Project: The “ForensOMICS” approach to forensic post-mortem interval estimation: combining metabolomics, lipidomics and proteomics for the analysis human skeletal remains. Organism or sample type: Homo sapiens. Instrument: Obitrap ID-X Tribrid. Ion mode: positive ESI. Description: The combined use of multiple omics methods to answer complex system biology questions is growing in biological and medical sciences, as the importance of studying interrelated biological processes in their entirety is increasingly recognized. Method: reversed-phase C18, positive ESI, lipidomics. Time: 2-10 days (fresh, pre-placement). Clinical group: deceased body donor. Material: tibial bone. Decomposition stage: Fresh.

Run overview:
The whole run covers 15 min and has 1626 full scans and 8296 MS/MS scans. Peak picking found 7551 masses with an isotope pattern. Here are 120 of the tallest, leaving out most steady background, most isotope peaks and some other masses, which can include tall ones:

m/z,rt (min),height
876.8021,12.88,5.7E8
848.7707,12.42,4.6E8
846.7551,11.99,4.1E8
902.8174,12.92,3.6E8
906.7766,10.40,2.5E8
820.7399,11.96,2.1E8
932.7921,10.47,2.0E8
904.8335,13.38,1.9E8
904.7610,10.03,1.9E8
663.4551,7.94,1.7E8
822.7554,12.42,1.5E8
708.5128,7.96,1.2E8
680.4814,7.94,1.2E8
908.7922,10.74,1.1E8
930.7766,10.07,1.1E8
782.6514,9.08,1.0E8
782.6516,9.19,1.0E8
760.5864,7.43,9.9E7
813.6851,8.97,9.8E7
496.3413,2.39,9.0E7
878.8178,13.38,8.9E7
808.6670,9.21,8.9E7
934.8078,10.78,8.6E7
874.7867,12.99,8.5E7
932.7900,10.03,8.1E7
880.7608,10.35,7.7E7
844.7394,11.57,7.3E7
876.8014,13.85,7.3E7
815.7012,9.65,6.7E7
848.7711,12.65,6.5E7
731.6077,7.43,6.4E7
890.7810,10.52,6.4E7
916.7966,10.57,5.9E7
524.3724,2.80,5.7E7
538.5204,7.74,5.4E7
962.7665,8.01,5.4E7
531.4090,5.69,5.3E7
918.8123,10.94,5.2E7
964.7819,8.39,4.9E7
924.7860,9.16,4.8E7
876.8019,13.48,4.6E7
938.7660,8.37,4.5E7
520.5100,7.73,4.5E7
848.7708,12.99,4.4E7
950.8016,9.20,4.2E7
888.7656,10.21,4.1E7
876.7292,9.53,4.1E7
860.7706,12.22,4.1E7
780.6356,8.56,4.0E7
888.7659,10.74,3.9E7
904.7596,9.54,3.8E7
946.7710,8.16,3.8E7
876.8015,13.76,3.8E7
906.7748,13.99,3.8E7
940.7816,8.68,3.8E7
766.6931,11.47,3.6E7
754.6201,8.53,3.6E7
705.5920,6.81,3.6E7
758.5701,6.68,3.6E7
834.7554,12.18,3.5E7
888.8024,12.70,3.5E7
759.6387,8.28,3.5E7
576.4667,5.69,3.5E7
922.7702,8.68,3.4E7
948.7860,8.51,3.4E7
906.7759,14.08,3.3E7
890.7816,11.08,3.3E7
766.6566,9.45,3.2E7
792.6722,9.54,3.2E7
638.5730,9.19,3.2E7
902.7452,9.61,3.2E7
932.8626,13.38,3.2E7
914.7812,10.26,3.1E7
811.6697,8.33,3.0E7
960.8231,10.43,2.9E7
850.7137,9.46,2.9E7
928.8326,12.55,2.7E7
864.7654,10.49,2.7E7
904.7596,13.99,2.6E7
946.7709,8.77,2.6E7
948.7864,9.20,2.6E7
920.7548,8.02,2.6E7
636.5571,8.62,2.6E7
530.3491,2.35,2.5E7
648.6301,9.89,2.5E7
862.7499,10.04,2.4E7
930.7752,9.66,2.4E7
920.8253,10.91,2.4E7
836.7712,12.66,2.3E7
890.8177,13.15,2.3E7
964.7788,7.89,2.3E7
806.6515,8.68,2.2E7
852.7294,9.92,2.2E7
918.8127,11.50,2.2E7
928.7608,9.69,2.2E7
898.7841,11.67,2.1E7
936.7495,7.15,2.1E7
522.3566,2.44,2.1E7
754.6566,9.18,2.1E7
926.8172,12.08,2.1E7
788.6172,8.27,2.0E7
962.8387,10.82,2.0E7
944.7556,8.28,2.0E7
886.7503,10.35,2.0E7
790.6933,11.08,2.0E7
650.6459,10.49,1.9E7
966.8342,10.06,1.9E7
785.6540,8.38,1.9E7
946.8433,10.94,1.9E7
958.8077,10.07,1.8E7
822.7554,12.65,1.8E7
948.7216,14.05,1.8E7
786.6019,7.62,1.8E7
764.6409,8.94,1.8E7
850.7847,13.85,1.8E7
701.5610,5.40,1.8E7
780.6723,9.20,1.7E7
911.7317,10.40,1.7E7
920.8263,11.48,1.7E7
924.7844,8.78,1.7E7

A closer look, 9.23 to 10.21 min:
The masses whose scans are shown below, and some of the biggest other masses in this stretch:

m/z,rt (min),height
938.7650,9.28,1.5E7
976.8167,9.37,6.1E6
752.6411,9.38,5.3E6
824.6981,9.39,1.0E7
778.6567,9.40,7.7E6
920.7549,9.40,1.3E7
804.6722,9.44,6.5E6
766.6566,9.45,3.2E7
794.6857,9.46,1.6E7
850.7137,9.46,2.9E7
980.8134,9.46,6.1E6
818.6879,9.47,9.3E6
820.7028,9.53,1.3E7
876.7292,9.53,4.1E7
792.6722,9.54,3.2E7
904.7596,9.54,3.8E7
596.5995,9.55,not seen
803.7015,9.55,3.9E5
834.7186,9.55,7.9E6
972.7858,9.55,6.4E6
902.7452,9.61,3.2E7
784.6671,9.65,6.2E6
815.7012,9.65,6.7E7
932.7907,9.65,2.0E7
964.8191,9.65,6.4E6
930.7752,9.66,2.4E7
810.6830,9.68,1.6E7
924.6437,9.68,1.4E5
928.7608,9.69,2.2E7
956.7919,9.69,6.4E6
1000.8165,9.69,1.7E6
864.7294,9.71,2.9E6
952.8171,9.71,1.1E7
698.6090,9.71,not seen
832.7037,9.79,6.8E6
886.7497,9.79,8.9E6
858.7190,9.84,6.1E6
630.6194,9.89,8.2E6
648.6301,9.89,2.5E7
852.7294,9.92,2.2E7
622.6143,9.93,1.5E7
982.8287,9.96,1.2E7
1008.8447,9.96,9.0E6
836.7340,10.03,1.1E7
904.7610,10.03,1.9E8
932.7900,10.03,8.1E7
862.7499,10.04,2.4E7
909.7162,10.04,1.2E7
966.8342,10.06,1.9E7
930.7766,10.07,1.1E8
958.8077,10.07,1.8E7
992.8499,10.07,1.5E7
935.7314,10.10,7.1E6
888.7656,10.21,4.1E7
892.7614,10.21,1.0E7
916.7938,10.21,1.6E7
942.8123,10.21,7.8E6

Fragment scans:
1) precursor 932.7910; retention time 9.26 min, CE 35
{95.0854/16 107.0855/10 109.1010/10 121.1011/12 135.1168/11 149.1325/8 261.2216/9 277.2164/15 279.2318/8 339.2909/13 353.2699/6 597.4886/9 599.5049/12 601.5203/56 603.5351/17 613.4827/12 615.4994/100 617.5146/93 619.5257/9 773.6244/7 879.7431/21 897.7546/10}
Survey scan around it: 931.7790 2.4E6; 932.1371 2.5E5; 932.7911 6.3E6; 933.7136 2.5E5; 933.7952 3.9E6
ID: Ion formula probably C57H106NO8+.
Peak formulas, by exact mass:
- 897.7546 = C57H101O7+ (loss of H2O + NH3)
- 879.7431 = C57H99O6+ (loss of 2 H2O + NH3)
- 617.5146 = C39H69O5+
- 615.4994 = C39H67O5+
- 603.5351 = C39H71O4+
- 601.5203 = C39H69O4+
- 599.5049 = C39H67O4+
- 353.2699 = C21H37O4+
- 339.2909 = C21H39O3+
- 279.2318 = C18H31O2+
- 277.2164 = C18H29O2+
- 261.2216 = C18H29O+
- 149.1325 = C11H17+
- 109.1010 = C8H13+
- 107.0855 = C8H11+
- 95.0854 = C7H11+

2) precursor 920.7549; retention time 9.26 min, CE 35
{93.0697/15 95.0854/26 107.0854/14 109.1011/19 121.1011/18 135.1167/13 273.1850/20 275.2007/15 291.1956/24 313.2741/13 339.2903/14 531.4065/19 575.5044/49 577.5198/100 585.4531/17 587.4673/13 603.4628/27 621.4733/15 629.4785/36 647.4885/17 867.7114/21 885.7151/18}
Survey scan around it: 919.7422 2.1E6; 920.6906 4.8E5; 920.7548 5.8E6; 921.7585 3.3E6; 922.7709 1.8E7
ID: C55H102NO9+; most likely C55H98O9 as [M+NH4]+. No structure assigned. Confidence 0.84. Class: Glycerolipids.
Peak formulas, by exact mass:
- 885.7151 = C55H97O8+ (loss of H2O + NH3)
- 647.4885 = C39H67O7+
- 621.4733 = C37H65O7+
- 603.4628 = C37H63O6+
- 587.4673 = C37H63O5+
- 577.5198 = C37H69O4+
- 575.5044 = C37H67O4+
- 531.4065 = C33H55O5+
- 339.2903 = C21H39O3+
- 313.2741 = C19H37O3+
- 291.1956 = C18H27O3+
- 275.2007 = C18H27O2+
- 273.1850 = C18H25O2+
- 109.1011 = C8H13+
- 107.0854 = C8H11+
- 95.0854 = C7H11+
- 93.0697 = C7H9+

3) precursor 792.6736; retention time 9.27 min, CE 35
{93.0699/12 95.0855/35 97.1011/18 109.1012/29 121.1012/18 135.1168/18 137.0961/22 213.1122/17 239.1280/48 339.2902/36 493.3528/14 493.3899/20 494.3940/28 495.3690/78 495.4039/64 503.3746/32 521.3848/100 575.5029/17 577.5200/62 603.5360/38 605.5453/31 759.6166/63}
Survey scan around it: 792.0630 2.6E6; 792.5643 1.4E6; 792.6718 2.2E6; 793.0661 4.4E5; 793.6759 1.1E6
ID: Ion formula probably C48H90NO7+. The spectrum may be mixed.
Peak formulas, by exact mass:
- 603.5360 = C39H71O4+ (loss of C9H19NO3)
- 577.5200 = C37H69O4+
- 575.5029 = C37H67O4+
- 521.3848 = C31H53O6+
- 495.4039 = C30H55O5+
- 495.3690 = C29H51O6+
- 493.3899 = C30H53O5+
- 493.3528 = C29H49O6+
- 339.2902 = C21H39O3+
- 239.1280 = C13H19O4+
- 213.1122 = C11H17O4+
- 137.0961 = C9H13O+
- 109.1012 = C8H13+
- 97.1011 = C7H13+
- 95.0855 = C7H11+
- 93.0699 = C7H9+

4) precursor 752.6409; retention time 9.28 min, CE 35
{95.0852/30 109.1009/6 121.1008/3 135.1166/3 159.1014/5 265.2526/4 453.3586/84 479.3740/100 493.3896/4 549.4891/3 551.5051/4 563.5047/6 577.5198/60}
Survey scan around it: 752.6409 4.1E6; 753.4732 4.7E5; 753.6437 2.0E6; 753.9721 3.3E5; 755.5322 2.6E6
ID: Ion formula probably C45H86NO7+.
Peak formulas, by exact mass:
- 577.5198 = C37H69O4+ (loss of C8H17NO3)
- 563.5047 = C36H67O4+ (loss of C9H19NO3)
- 493.3896 = C30H53O5+
- 479.3740 = C29H51O5+
- 453.3586 = C27H49O5+
- 159.1014 = C8H15O3+
- 109.1009 = C8H13+
- 95.0852 = C7H11+

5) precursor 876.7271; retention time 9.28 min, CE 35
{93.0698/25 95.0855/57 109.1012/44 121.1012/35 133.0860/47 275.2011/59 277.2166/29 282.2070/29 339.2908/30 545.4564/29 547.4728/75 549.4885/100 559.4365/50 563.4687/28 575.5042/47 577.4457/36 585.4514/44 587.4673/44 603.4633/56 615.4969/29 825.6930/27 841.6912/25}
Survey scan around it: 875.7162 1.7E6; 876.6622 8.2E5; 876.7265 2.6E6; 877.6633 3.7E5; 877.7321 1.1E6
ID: Ion formula probably C53H98NO8+. Confidence 0.80. Class: Glycerolipids.
Peak formulas, by exact mass:
- 841.6912 = C53H93O7+ (loss of H2O + NH3)
- 615.4969 = C39H67O5+
- 603.4633 = C37H63O6+
- 587.4673 = C37H63O5+
- 577.4457 = C35H61O6+
- 575.5042 = C37H67O4+
- 563.4687 = C35H63O5+
- 559.4365 = C35H59O5+
- 549.4885 = C35H65O4+
- 547.4728 = C35H63O4+
- 545.4564 = C35H61O4+
- 339.2908 = C21H39O3+
- 282.2070 = C16H28NO3+
- 277.2166 = C18H29O2+
- 275.2011 = C18H27O2+
- 109.1012 = C8H13+
- 95.0855 = C7H11+
- 93.0698 = C7H9+

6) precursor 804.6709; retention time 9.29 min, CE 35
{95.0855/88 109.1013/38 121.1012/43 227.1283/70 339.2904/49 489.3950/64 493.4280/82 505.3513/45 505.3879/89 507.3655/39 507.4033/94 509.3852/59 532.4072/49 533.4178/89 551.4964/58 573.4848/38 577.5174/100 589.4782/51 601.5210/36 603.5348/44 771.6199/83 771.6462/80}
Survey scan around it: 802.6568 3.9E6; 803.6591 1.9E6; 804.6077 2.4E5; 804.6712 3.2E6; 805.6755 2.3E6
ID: Ion formula probably C49H90NO7+. A better scan would help confirm this. Confidence 0.83.
Peak formulas, by exact mass:
- 603.5348 = C39H71O4+
- 601.5210 = C39H69O4+
- 577.5174 = C37H69O4+
- 533.4178 = C33H57O5+
- 509.3852 = C30H53O6+
- 507.4033 = C31H55O5+
- 505.3879 = C31H53O5+
- 505.3513 = C30H49O6+
- 489.3950 = C31H53O4+
- 339.2904 = C21H39O3+
- 227.1283 = C12H19O4+
- 109.1013 = C8H13+
- 95.0855 = C7H11+

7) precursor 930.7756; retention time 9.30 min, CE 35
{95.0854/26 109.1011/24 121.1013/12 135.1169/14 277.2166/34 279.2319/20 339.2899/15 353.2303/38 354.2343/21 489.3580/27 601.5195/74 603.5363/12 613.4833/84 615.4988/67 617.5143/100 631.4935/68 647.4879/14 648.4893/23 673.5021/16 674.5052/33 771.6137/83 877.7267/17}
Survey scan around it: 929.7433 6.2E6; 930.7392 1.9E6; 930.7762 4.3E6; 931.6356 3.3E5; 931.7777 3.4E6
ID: Ion formula probably C57H104NO8+.
Peak formulas, by exact mass:
- 877.7267 = C57H97O6+ (loss of 2 H2O + NH3)
- 771.6137 = C48H83O7+ (loss of C9H21NO)
- 673.5021 = C41H69O7+
- 647.4879 = C39H67O7+
- 631.4935 = C39H67O6+
- 617.5143 = C39H69O5+
- 615.4988 = C39H67O5+
- 613.4833 = C39H65O5+
- 603.5363 = C39H71O4+
- 601.5195 = C39H69O4+
- 489.3580 = C30H49O5+
- 354.2343 = C27H30+•
- 339.2899 = C21H39O3+
- 279.2319 = C18H31O2+
- 277.2166 = C18H29O2+
- 109.1011 = C8H13+
- 95.0854 = C7H11+

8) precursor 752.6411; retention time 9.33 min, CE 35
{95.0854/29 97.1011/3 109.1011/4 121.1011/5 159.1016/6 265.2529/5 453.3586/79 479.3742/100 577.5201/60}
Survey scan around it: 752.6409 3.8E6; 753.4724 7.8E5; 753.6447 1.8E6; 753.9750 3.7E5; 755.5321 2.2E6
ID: Ion formula probably C45H86NO7+.
Peak formulas, by exact mass:
- 577.5201 = C37H69O4+ (loss of C8H17NO3)
- 479.3742 = C29H51O5+
- 453.3586 = C27H49O5+
- 265.2529 = C18H33O+
- 159.1016 = C8H15O3+
- 109.1011 = C8H13+
- 95.0854 = C7H11+

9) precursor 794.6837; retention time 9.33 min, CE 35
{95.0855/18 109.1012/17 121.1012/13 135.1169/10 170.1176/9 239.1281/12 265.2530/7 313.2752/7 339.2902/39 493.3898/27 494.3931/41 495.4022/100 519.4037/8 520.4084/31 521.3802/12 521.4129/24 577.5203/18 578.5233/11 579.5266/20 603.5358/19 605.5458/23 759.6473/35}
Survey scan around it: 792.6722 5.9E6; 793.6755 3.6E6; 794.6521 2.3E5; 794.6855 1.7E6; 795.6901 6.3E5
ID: Ion formula probably C48H92NO7+.
Peak formulas, by exact mass:
- 759.6473 = C48H87O6+ (loss of H2O + NH3)
- 603.5358 = C39H71O4+ (loss of C9H21NO3)
- 577.5203 = C37H69O4+
- 495.4022 = C30H55O5+
- 493.3898 = C30H53O5+
- 339.2902 = C21H39O3+
- 265.2530 = C18H33O+
- 239.1281 = C13H19O4+
- 170.1176 = C9H16NO2+
- 109.1012 = C8H13+
- 95.0855 = C7H11+

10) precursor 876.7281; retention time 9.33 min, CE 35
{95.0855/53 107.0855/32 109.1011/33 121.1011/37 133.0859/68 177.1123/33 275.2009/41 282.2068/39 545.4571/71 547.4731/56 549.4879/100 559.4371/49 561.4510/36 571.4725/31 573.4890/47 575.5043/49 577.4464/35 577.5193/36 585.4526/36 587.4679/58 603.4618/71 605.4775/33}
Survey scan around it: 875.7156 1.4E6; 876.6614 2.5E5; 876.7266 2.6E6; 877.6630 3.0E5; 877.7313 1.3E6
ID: Ion formula probably C53H98NO8+. Confidence 0.80. Class: Glycerolipids.
Peak formulas, by exact mass:
- 605.4775 = C37H65O6+
- 603.4618 = C37H63O6+
- 587.4679 = C37H63O5+
- 577.5193 = C37H69O4+
- 577.4464 = C35H61O6+
- 575.5043 = C37H67O4+
- 573.4890 = C37H65O4+
- 571.4725 = C37H63O4+
- 561.4510 = C35H61O5+
- 559.4371 = C35H59O5+
- 549.4879 = C35H65O4+
- 547.4731 = C35H63O4+
- 545.4571 = C35H61O4+
- 282.2068 = C16H28NO3+
- 275.2009 = C18H27O2+
- 109.1011 = C8H13+
- 107.0855 = C8H11+
- 95.0855 = C7H11+

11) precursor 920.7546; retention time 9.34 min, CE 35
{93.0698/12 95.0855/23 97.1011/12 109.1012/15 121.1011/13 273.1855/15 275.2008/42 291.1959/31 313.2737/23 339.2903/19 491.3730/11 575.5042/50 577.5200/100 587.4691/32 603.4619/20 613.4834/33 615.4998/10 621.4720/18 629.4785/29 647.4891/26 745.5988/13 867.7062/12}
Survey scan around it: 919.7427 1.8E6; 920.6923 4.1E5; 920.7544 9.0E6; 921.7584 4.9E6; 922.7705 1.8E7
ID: C55H102NO9+; most likely C55H98O9 as [M+NH4]+. No structure assigned. Confidence 0.86. Class: Glycerolipids.
Peak formulas, by exact mass:
- 867.7062 = C55H95O7+ (loss of 2 H2O + NH3)
- 745.5988 = C46H81O7+ (loss of C9H21NO2)
- 647.4891 = C39H67O7+
- 621.4720 = C37H65O7+
- 615.4998 = C39H67O5+
- 603.4619 = C37H63O6+
- 587.4691 = C37H63O5+
- 577.5200 = C37H69O4+
- 575.5042 = C37H67O4+
- 491.3730 = C30H51O5+
- 339.2903 = C21H39O3+
- 313.2737 = C19H37O3+
- 291.1959 = C18H27O3+
- 275.2008 = C18H27O2+
- 273.1855 = C18H25O2+
- 109.1012 = C8H13+
- 97.1011 = C7H13+
- 95.0855 = C7H11+
- 93.0698 = C7H9+

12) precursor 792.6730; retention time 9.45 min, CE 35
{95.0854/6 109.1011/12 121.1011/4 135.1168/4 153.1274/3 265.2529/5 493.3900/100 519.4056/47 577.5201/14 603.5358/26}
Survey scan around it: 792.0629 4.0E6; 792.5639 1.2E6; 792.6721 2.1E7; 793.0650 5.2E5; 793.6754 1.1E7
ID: Ion formula probably C48H90NO7+.
Peak formulas, by exact mass:
- 603.5358 = C39H71O4+ (loss of C9H19NO3)
- 577.5201 = C37H69O4+
- 519.4056 = C32H55O5+
- 493.3900 = C30H53O5+
- 265.2529 = C18H33O+
- 109.1011 = C8H13+
- 95.0854 = C7H11+

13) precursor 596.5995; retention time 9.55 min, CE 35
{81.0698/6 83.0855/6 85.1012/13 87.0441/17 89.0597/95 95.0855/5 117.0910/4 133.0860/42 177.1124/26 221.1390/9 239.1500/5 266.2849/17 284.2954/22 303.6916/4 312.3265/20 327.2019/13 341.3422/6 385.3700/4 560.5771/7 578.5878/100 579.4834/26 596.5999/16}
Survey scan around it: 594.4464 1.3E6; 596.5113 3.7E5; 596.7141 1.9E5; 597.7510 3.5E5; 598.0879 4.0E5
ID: C38H78NO3+; most likely C38H77NO3 as [M+H]+. No structure assigned. Confidence 0.99.
Peak formulas, by exact mass:
- 596.5999 = C38H78NO3+ (precursor)
- 578.5878 = C38H76NO2+ (loss of H2O)
- 560.5771 = C38H74NO+ (loss of 2 H2O)
- 341.3422 = C22H45O2+
- 312.3265 = C20H42NO+
- 284.2954 = C18H38NO+
- 266.2849 = C18H36N+
- 117.0910 = C6H13O2+
- 95.0855 = C7H11+
- 87.0441 = C4H7O2+
- 85.1012 = C6H13+
- 83.0855 = C6H11+
- 81.0698 = C6H9+

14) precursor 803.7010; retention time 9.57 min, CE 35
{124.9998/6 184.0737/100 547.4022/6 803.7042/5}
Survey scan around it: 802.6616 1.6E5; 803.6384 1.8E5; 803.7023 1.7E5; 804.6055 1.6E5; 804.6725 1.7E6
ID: C46H96N2O6P+; most likely C46H95N2O6P as [M+H]+. No structure assigned. Confidence 0.98. Class: Sphingolipids.
Peak formulas, by exact mass:
- 803.7042 = C46H96N2O6P+ (precursor)
- 184.0737 = C5H15NO4P+
- 124.9998 = C2H6O4P+

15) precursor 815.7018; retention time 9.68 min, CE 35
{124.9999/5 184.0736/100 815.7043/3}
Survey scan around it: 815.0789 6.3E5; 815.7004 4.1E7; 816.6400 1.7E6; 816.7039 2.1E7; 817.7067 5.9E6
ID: C47H96N2O6P+; most likely C47H95N2O6P as [M+H]+. No structure assigned. Confidence 0.89. Class: Sphingolipids.
Peak formulas, by exact mass:
- 815.7043 = C47H96N2O6P+ (precursor)
- 184.0736 = C5H15NO4P+
- 124.9999 = C2H6O4P+

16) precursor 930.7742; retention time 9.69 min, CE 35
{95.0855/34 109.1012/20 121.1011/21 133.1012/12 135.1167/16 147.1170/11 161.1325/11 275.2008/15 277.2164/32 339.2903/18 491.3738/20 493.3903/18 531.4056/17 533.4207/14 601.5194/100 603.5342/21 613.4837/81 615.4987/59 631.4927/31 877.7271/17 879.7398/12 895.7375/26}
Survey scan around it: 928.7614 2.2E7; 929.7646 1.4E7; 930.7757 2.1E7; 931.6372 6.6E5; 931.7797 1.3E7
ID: Ion formula probably C57H104NO8+.
Peak formulas, by exact mass:
- 895.7375 = C57H99O7+ (loss of H2O + NH3)
- 877.7271 = C57H97O6+ (loss of 2 H2O + NH3)
- 631.4927 = C39H67O6+
- 615.4987 = C39H67O5+
- 613.4837 = C39H65O5+
- 603.5342 = C39H71O4+
- 601.5194 = C39H69O4+
- 533.4207 = C33H57O5+
- 531.4056 = C33H55O5+
- 493.3903 = C30H53O5+
- 491.3738 = C30H51O5+
- 339.2903 = C21H39O3+
- 277.2164 = C18H29O2+
- 275.2008 = C18H27O2+
- 161.1325 = C12H17+
- 147.1170 = C11H15+
- 109.1012 = C8H13+
- 95.0855 = C7H11+

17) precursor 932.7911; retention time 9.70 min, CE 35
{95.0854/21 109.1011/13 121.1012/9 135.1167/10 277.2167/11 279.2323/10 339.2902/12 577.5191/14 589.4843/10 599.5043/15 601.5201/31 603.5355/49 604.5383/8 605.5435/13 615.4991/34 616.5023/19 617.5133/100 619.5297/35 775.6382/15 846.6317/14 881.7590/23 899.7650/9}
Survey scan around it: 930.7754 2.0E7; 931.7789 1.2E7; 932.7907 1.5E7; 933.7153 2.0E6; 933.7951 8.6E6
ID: C57H106NO8+; most likely C57H102O8 as [M+NH4]+. No structure assigned. Confidence 0.85. Class: Glycerolipids.
Peak formulas, by exact mass:
- 619.5297 = C39H71O5+
- 617.5133 = C39H69O5+
- 615.4991 = C39H67O5+
- 603.5355 = C39H71O4+
- 601.5201 = C39H69O4+
- 599.5043 = C39H67O4+
- 589.4843 = C37H65O5+
- 577.5191 = C37H69O4+
- 339.2902 = C21H39O3+
- 279.2323 = C18H31O2+
- 277.2167 = C18H29O2+
- 109.1011 = C8H13+
- 95.0854 = C7H11+

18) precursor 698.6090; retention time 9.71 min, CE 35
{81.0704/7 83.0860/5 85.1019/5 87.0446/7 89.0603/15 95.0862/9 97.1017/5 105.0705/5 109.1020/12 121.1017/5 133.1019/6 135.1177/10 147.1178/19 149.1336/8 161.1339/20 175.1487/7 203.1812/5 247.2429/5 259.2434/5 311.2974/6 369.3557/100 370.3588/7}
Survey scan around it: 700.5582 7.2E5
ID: Ion formula probably C45H80NO4+. A better scan would help confirm this. Much of the strong signal is not assigned to this ion.

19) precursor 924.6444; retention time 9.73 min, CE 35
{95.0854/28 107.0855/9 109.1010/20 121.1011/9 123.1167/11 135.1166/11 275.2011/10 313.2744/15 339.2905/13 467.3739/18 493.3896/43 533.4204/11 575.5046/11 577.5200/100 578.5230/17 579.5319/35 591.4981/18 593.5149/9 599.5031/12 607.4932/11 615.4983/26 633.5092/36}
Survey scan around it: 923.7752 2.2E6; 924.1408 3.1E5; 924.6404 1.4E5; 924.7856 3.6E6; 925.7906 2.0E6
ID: Low-mass fragments fit 123.1167 C9H15+, 109.1010 C8H13+, 107.0855 C8H11+, 95.0854 C7H11+. The spectrum may be mixed.

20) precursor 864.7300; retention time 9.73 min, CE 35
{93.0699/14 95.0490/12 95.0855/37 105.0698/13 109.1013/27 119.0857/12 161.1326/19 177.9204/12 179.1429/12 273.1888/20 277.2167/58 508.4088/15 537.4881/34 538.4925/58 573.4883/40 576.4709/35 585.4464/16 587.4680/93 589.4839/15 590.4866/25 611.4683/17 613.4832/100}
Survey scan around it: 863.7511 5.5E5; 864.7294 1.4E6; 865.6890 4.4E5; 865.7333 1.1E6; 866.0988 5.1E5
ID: Low-mass fragments fit 161.1326 C12H17+, 119.0857 C9H11+, 109.1013 C8H13+, 105.0698 C8H9+, 95.0855 C7H11+, 95.0490 C6H7O+, 93.0699 C7H9+.

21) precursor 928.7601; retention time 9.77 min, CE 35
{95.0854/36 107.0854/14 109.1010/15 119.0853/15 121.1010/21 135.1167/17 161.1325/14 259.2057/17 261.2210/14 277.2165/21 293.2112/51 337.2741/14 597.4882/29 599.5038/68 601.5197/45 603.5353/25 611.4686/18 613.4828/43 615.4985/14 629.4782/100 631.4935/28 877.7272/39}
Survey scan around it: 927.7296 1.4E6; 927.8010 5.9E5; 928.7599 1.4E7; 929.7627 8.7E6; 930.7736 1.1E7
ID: C57H102NO8+; most likely C57H98O8 as [M+NH4]+. No structure assigned. Confidence 0.87. Class: Glycerolipids.
Peak formulas, by exact mass:
- 631.4935 = C39H67O6+
- 629.4782 = C39H65O6+
- 615.4985 = C39H67O5+
- 613.4828 = C39H65O5+
- 611.4686 = C39H63O5+
- 603.5353 = C39H71O4+
- 601.5197 = C39H69O4+
- 599.5038 = C39H67O4+
- 597.4882 = C39H65O4+
- 337.2741 = C21H37O3+
- 293.2112 = C18H29O3+
- 277.2165 = C18H29O2+
- 261.2210 = C18H29O+
- 259.2057 = C18H27O+
- 161.1325 = C12H17+
- 119.0853 = C9H11+
- 109.1010 = C8H13+
- 107.0854 = C8H11+
- 95.0854 = C7H11+

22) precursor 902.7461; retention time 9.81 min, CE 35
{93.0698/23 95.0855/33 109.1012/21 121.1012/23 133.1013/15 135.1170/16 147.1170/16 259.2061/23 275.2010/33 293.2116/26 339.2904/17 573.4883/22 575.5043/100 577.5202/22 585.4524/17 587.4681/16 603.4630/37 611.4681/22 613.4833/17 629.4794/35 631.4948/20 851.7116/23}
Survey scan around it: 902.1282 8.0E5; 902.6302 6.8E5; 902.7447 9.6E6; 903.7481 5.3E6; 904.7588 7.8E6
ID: Ion formula probably C55H100NO8+.
Peak formulas, by exact mass:
- 631.4948 = C39H67O6+
- 629.4794 = C39H65O6+
- 613.4833 = C39H65O5+
- 603.4630 = C37H63O6+
- 587.4681 = C37H63O5+
- 585.4524 = C37H61O5+
- 577.5202 = C37H69O4+
- 575.5043 = C37H67O4+
- 573.4883 = C37H65O4+
- 339.2904 = C21H39O3+
- 293.2116 = C18H29O3+
- 275.2010 = C18H27O2+
- 259.2061 = C18H27O+
- 147.1170 = C11H15+
- 109.1012 = C8H13+
- 95.0855 = C7H11+
- 93.0698 = C7H9+

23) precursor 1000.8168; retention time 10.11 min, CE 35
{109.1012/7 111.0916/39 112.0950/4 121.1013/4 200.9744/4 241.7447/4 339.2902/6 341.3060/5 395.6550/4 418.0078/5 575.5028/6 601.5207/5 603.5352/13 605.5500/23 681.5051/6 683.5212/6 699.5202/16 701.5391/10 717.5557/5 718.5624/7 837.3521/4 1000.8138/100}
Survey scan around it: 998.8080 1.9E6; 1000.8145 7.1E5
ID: Low-mass fragments fit 111.0916 C6H11N2+, 109.1012 C8H13+.

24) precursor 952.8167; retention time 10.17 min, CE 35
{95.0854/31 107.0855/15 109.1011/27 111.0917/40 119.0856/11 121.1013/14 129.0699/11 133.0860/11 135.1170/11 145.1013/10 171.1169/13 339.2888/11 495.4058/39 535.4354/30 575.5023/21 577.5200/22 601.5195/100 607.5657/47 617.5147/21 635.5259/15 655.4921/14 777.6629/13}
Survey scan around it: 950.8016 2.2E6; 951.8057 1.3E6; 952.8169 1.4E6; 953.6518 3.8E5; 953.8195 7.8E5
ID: Low-mass fragments fit 171.1169 C13H15+, 145.1013 C11H13+, 129.0699 C10H9+, 119.0856 C9H11+, 111.0917 C6H11N2+, 109.1011 C8H13+, 107.0855 C8H11+, 95.0854 C7H11+.

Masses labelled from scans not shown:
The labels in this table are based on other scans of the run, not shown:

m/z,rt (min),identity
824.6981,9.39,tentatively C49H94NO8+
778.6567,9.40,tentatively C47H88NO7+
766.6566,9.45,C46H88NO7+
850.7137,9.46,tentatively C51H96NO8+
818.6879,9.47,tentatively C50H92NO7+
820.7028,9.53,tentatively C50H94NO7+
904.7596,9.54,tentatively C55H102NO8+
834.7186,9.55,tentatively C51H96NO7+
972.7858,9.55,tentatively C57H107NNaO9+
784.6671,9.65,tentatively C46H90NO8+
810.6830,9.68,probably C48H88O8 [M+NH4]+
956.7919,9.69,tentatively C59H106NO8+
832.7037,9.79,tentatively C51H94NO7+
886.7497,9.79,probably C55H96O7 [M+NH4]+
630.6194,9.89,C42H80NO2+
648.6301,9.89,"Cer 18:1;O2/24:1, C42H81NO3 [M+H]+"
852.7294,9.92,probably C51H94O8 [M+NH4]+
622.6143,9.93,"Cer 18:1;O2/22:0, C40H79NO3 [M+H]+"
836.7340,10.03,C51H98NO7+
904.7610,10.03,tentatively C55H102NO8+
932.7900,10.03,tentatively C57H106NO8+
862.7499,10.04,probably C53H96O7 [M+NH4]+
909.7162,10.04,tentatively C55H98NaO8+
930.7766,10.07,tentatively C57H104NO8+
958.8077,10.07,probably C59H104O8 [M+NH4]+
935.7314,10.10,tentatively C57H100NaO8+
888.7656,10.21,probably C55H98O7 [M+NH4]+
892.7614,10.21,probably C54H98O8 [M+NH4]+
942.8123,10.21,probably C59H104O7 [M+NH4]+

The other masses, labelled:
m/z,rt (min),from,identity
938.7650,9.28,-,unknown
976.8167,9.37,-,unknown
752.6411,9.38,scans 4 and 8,tentatively C45H86NO7+
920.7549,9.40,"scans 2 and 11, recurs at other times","probably C55H98O9 [M+NH4]+ (perhaps background, or a peak's tail)"
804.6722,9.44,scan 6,tentatively C49H90NO7+
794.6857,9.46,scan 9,tentatively C48H92NO7+
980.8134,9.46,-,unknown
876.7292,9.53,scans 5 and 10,tentatively C53H98NO8+
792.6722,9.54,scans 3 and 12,tentatively C48H90NO7+ (the spectrum may be mixed)
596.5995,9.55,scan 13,"probably C38H77NO3 [M+H]+ (not in the survey scan, so doubtful)"
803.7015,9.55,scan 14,probably C46H95N2O6P [M+H]+
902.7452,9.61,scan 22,tentatively C55H100NO8+
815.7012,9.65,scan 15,probably C47H95N2O6P [M+H]+
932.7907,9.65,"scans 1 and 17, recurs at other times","probably C57H102O8 [M+NH4]+ (perhaps background, or a peak's tail)"
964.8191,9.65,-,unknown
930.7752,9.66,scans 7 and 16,tentatively C57H104NO8+
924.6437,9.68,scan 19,unknown
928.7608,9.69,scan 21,probably C57H98O8 [M+NH4]+
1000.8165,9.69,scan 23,unknown
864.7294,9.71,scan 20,unknown
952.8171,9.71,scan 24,unknown
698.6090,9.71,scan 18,"tentatively C45H80NO4+ (the spectrum may be mixed) (not in the survey scan, so doubtful)"
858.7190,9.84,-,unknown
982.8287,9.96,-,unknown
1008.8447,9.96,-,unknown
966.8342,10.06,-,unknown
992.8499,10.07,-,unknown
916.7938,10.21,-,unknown